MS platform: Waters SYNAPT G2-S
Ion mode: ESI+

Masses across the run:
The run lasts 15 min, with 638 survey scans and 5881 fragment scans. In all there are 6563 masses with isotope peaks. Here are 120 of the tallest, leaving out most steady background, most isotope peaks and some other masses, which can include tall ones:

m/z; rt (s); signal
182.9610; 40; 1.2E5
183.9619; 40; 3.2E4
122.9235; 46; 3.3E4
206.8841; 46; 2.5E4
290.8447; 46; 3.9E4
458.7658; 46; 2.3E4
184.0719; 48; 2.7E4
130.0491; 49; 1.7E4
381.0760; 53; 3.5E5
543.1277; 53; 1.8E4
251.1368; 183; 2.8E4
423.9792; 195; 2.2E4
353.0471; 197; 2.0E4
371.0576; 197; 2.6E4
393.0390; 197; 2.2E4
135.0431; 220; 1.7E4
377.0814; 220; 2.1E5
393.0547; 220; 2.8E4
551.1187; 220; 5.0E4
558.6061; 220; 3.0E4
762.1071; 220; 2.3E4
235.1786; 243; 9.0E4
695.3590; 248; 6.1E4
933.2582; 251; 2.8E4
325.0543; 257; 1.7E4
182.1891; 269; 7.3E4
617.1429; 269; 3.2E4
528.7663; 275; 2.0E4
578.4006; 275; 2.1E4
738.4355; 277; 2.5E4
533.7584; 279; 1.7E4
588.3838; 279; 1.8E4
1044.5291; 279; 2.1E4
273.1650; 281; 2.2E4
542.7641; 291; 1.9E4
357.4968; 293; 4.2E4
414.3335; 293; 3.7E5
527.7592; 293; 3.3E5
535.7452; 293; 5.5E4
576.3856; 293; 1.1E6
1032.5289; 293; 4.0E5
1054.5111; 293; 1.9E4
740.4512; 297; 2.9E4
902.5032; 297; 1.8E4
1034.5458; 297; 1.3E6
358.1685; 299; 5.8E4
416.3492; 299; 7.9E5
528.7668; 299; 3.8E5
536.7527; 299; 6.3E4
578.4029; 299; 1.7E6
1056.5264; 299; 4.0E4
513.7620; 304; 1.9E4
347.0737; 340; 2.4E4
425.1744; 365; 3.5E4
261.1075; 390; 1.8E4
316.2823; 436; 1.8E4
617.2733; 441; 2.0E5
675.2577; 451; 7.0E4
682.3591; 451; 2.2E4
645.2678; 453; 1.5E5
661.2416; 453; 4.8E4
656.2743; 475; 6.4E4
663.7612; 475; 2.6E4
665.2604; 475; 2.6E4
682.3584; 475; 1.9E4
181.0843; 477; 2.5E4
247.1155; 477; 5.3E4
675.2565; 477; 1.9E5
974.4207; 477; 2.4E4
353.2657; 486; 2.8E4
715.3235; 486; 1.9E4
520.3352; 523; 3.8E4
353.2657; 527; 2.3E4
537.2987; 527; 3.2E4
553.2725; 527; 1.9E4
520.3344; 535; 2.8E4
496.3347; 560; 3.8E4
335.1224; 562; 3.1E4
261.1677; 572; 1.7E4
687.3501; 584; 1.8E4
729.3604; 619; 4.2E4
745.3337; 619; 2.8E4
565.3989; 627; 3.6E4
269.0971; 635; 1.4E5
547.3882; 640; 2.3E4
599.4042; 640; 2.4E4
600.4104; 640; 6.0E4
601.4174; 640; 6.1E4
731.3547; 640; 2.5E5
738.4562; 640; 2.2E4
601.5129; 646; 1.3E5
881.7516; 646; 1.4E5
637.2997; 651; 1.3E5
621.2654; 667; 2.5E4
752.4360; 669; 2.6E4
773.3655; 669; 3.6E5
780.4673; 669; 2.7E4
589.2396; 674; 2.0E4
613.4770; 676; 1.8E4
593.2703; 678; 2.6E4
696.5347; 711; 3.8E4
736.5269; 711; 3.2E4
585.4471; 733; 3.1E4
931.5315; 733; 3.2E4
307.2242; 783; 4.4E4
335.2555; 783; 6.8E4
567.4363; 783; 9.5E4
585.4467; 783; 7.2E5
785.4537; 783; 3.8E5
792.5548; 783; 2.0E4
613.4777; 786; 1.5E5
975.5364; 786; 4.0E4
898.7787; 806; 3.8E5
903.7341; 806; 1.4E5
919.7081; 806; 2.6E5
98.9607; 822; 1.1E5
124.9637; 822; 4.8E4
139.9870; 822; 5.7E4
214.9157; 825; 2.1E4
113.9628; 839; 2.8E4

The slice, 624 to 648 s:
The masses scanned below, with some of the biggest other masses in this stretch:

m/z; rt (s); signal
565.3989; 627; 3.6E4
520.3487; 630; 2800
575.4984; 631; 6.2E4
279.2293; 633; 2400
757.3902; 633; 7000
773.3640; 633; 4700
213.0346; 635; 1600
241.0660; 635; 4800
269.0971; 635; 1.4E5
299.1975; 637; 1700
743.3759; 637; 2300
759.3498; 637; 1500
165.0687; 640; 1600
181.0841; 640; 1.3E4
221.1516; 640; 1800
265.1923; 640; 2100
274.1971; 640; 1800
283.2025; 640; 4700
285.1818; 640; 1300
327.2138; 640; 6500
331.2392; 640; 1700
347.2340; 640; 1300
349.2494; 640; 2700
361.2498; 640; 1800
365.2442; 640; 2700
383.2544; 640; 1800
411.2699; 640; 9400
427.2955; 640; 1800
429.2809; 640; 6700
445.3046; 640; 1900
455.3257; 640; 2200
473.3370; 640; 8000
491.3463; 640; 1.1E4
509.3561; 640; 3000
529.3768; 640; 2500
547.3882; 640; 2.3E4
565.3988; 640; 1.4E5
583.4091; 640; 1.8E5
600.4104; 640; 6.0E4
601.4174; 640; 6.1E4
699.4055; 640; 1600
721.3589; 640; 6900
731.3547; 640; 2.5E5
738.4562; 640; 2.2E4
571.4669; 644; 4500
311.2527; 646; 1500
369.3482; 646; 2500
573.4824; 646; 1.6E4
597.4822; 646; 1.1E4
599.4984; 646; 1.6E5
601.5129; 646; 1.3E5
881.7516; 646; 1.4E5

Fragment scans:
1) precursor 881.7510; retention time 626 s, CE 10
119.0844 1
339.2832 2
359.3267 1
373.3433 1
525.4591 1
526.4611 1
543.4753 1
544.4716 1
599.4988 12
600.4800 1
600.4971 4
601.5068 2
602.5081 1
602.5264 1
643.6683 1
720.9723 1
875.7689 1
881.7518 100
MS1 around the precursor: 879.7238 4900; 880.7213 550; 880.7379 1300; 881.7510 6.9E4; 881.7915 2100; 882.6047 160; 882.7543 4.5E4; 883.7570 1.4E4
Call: Likely formula C57H100O6 ([M+H]+, ion C57H101O6+). Confidence 0.74.
Fragment ions: 119.0844 C9H11+ | 373.3433 C26H45O+ | 543.4753 C36H63O3+ | 599.4988 C39H67O4+ | 881.7518 C57H101O6+ precursor

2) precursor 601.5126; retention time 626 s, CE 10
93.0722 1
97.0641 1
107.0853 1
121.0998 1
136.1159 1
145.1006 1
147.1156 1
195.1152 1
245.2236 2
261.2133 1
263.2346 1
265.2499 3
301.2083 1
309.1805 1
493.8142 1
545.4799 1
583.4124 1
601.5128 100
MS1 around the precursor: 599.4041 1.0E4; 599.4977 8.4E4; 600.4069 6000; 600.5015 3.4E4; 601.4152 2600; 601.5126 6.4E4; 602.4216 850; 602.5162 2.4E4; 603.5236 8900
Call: Not annotated.

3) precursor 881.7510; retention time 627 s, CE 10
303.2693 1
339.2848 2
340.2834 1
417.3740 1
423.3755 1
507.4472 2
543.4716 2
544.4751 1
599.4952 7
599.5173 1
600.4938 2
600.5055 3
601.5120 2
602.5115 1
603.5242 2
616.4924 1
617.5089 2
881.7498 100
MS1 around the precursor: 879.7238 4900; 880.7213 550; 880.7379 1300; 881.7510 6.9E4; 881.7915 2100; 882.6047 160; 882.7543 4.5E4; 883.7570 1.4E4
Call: Ion formula probably C57H101O6+. A better scan would help confirm this.

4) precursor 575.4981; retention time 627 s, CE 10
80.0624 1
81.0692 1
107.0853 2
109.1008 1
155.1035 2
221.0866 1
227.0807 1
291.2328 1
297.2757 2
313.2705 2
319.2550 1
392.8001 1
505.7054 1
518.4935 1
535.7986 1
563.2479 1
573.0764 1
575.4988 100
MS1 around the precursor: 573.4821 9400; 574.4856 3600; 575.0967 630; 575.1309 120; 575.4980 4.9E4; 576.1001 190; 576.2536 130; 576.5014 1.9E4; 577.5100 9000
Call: Ion formula probably C37H67O4+. A better scan would help confirm this.

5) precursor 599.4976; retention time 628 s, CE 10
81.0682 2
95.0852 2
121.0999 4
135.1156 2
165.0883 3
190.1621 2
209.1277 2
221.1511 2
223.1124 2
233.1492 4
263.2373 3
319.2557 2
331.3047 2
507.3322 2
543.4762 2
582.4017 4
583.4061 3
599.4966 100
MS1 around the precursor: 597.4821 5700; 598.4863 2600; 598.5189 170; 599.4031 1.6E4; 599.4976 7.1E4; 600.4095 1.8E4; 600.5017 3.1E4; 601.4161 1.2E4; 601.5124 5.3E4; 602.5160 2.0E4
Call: Elutes with scan 1, which has this ion among its fragments, so it may be a piece formed before the scan. From this scan alone: Ion formula probably C39H67O4+.

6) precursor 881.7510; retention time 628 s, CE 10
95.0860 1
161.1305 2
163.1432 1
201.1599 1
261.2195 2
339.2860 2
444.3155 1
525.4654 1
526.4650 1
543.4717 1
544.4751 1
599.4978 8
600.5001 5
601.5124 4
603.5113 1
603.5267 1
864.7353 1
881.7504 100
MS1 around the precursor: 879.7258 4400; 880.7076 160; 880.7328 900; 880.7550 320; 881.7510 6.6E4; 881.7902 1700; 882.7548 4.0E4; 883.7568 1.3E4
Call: Likely formula C57H100O6 ([M+H]+, ion C57H101O6+).

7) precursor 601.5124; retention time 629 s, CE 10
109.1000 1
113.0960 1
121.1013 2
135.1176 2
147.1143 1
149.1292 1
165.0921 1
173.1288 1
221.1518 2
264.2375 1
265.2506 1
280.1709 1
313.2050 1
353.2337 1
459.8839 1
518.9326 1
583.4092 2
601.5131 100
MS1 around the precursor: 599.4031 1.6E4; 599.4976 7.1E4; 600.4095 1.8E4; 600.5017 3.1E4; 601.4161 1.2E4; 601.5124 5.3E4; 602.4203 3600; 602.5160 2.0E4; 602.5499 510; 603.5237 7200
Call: Not annotated.

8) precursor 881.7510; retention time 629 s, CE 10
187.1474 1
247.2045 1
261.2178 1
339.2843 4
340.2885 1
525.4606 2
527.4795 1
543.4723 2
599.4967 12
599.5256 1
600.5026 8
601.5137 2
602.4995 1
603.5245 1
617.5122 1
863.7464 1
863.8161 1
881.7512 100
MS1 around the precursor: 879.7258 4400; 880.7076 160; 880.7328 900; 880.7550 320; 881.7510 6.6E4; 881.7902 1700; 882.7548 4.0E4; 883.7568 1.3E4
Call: Ion formula probably C57H101O6+. A better scan would help confirm this.

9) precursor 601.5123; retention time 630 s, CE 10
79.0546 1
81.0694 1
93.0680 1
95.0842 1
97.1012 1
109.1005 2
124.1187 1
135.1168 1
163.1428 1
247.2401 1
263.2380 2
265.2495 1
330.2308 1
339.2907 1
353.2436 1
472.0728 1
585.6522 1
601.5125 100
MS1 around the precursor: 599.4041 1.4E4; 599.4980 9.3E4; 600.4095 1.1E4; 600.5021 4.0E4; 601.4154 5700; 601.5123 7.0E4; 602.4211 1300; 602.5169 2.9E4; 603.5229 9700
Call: Elutes with scan 8, whose fragments include this mass, so it may be a piece broken off in the ion source. From this scan alone: Ion formula probably C39H69O4+. A better scan would help confirm this.

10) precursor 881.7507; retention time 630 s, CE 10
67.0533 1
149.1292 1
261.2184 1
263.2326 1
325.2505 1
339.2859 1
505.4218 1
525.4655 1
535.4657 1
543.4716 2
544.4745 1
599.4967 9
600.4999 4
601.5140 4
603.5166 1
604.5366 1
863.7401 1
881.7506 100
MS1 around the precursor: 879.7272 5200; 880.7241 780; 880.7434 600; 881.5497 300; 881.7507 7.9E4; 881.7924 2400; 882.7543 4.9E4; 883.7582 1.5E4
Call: Ion formula probably C57H101O6+.

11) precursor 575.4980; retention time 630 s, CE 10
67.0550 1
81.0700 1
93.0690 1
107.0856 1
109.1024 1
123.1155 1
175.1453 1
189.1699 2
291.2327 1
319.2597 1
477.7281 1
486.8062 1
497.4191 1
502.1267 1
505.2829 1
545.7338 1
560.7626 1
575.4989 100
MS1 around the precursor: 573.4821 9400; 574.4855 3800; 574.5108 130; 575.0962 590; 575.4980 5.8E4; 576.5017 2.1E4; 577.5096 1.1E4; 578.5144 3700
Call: Ion formula probably C37H67O4+. A better scan would help confirm this.

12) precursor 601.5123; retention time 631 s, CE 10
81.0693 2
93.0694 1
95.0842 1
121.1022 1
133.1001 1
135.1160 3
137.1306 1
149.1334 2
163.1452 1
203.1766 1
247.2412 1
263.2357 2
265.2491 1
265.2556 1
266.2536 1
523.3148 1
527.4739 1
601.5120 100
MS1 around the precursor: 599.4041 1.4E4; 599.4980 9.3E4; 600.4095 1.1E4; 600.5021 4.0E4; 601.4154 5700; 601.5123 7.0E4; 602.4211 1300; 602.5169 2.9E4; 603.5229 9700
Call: Appears at about the same time as scan 8, which has this ion among its fragments, so it may be a piece broken off in the ion source. From this scan alone: Not annotated.

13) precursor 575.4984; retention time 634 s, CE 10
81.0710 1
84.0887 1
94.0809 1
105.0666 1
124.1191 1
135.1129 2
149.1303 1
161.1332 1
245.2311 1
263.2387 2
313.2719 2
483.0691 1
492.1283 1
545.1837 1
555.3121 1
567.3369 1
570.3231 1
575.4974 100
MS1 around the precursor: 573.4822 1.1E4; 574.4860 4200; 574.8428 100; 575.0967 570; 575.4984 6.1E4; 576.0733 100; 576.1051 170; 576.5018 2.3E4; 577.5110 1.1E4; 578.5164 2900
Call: Ion formula probably C37H67O4+. A better scan would help confirm this.

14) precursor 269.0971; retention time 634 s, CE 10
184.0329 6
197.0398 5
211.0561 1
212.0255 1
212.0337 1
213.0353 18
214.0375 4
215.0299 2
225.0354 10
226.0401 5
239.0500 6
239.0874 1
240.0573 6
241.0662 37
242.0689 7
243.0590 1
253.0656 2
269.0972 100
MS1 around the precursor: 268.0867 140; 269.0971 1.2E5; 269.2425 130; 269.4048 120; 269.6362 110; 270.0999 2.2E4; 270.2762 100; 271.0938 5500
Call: [M+H]+ of C17H16OS; a weak lead is 2,4-Diethyl-thioxanthen-9-one, CCc1cc(CC)c2sc3ccccc3c(=O)c2c1 or something close to it. A better scan would help confirm this. Confidence 0.69.
Fragment ions: 184.0329 C12H8S+• | 213.0353 C13H9OS+ (C4H8 lost) | 225.0354 C14H9OS+ (C3H8 lost) | 239.0500 C15H11OS+ (C2H6 lost) | 241.0662 C15H13OS+ (C2H4 lost) | 253.0656 C16H13OS+ (CH4 lost) | 269.0972 C17H17OS+ precursor
Chance of each structure for C17H16OS [M+H]+: 2,4-Diethyl-thioxanthen-9-one, CCc1cc(CC)c2sc3ccccc3c(=O)c2c1, p=0.38 | not listed, p=0.62

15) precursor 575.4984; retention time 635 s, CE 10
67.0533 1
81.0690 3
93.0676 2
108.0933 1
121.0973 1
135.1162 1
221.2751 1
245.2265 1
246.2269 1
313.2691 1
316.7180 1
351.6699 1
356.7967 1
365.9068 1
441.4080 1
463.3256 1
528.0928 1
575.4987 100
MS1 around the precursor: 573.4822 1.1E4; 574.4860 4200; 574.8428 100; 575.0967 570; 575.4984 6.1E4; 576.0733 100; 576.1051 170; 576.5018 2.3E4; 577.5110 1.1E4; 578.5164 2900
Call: Ion formula probably C37H67O4+. A better scan would help confirm this.

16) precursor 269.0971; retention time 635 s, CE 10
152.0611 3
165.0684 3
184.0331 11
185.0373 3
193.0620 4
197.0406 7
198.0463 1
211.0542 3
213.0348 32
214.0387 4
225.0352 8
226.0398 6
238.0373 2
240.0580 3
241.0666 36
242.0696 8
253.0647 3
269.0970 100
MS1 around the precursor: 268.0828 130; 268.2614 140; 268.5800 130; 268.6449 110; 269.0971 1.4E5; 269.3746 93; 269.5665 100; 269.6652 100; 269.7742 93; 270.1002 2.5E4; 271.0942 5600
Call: [M+H]+ of C17H16OS; a weak lead is 2,4-Diethyl-thioxanthen-9-one, CCc1cc(CC)c2sc3ccccc3c(=O)c2c1 or something close to it. A better scan would help confirm this. Confidence 0.69.
Fragment ions: 165.0684 C13H9+ | 184.0331 C12H8S+• | 197.0406 C13H9S+ (C4H8O lost) | 213.0348 C13H9OS+ (C4H8 lost) | 225.0352 C14H9OS+ (C3H8 lost) | 241.0666 C15H13OS+ (C2H4 lost) | 269.0970 C17H17OS+ precursor
Chance of each structure for C17H16OS [M+H]+: 2,4-Diethyl-thioxanthen-9-one, CCc1cc(CC)c2sc3ccccc3c(=O)c2c1, p=0.38 | not listed, p=0.62

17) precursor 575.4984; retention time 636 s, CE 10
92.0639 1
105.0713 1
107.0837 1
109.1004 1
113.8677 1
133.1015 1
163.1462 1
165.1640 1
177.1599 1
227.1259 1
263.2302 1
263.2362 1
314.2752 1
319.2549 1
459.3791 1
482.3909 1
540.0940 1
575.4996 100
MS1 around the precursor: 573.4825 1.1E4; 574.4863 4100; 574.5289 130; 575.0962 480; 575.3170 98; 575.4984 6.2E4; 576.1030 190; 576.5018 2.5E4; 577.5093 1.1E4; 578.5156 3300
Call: Ion formula probably C37H67O4+.

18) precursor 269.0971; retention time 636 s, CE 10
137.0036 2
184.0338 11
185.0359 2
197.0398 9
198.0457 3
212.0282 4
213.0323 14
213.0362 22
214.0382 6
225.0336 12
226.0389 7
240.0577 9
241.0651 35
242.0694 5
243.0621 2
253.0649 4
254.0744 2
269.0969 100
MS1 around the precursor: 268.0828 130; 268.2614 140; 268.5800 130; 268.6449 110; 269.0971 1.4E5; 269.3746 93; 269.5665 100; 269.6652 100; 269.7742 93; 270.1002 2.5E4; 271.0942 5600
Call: Ion formula C17H17OS+; adduct and structure open. A better scan would help confirm this.

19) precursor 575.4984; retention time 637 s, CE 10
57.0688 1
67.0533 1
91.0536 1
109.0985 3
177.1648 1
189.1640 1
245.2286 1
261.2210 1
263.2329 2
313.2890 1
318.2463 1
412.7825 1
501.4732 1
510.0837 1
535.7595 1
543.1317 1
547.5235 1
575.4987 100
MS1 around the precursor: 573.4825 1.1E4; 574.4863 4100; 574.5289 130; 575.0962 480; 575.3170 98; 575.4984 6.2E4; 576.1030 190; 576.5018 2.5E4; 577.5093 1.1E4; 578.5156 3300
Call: Ion formula probably C37H67O4+. A better scan would help confirm this.

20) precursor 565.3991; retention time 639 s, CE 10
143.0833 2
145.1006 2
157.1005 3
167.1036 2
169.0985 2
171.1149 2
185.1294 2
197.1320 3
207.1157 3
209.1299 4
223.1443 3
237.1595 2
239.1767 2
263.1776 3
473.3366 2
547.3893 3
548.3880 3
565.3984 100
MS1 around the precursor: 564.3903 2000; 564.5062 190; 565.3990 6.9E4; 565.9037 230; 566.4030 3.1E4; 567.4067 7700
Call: Ion formula C40H53O2+; adduct and structure open.

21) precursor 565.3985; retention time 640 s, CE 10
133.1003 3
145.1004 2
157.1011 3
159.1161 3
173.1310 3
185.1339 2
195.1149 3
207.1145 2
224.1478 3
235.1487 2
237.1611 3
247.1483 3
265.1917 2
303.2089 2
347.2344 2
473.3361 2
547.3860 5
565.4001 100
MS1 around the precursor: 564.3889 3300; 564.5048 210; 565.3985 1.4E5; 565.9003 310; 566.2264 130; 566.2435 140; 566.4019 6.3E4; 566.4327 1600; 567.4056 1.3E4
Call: Ion formula C40H53O2+; adduct and structure open. Confidence 0.94. Likely class: Prenol lipids.
Fragment ions: 133.1003 C10H13+ | 145.1004 C11H13+ | 157.1011 C12H13+ | 159.1161 C12H15+ | 173.1310 C13H17+ | 195.1149 C15H15+ | 235.1487 C18H19+ | 247.1483 C19H19+ | 303.2089 C23H27+ | 347.2344 C25H31O+ | 565.4001 C40H53O2+ precursor

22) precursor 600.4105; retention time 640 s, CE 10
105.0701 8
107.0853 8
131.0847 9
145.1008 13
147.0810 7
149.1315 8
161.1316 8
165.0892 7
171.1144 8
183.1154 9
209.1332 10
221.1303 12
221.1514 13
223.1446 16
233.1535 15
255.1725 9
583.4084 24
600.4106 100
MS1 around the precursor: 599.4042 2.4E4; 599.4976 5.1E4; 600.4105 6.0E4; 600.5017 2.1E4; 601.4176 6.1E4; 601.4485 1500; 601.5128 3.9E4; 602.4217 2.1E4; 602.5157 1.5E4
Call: Unassigned.

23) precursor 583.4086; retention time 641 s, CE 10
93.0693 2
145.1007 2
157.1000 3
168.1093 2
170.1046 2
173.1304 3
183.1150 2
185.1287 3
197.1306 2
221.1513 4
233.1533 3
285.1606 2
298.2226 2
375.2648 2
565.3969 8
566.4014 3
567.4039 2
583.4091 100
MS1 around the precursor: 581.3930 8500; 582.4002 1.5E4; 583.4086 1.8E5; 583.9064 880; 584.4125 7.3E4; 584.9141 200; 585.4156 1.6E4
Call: Ion formula probably C40H55O3+. This ion alone may not settle the call.

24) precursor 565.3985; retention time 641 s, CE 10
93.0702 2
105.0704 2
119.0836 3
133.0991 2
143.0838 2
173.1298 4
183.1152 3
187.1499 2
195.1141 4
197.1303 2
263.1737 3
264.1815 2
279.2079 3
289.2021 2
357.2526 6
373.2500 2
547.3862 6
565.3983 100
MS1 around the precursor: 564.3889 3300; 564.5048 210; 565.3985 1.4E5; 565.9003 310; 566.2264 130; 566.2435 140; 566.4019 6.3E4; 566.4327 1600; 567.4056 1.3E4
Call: Ion formula C40H53O2+; adduct and structure open. A better scan would help confirm this.

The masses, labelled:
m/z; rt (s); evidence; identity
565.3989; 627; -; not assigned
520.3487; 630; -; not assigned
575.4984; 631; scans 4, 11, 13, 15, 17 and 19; tentatively C37H67O4+
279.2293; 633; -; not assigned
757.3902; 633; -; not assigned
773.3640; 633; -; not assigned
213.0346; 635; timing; probably an in-source fragment of the molecule that gives 269.0971 (tentatively 2,4-Diethyl-thioxanthen-9-one or an isomer), usually a lab contaminant
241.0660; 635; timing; probably an in-source fragment of the molecule that gives 269.0971 (tentatively 2,4-Diethyl-thioxanthen-9-one or an isomer), usually a lab contaminant
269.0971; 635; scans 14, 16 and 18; tentatively 2,4-Diethyl-thioxanthen-9-one or an isomer, C17H16OS [M+H]+, usually a lab contaminant
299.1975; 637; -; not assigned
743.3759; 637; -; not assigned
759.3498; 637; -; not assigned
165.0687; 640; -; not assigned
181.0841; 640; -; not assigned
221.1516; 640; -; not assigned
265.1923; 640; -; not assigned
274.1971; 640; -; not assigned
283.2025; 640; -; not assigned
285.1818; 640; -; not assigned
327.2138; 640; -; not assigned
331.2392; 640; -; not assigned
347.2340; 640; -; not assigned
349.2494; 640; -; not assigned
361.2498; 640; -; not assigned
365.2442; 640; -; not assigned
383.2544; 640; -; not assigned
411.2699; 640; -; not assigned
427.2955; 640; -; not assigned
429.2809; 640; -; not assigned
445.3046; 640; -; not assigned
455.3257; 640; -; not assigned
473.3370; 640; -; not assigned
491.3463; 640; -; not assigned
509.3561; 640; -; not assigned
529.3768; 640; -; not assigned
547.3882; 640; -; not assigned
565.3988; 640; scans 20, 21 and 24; probably C40H53O2+
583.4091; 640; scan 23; tentatively C40H55O3+
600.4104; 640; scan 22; not assigned
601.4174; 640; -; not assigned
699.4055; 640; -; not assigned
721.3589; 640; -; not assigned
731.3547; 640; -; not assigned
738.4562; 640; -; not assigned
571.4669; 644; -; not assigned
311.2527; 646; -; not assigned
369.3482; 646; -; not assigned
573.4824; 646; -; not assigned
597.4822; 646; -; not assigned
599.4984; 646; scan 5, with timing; C39H67O4+, probably an in-source fragment of the molecule that gives 881.7516 (C57H100O6)
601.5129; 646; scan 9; tentatively C39H69O4+
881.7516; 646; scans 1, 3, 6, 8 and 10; probably C57H100O6 [M+H]+

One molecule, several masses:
- At 635 s, 3 masses probably come from one molecule, tentatively 2,4-Diethyl-thioxanthen-9-one or an isomer (C17H16OS), usually a lab contaminant: 269.0971 [M+H]+, 213.0346 fragment and 241.0660 fragment.
- At 646 s, 2 masses probably come from one molecule, C57H100O6: 881.7516 [M+H]+ and 599.4984 fragment.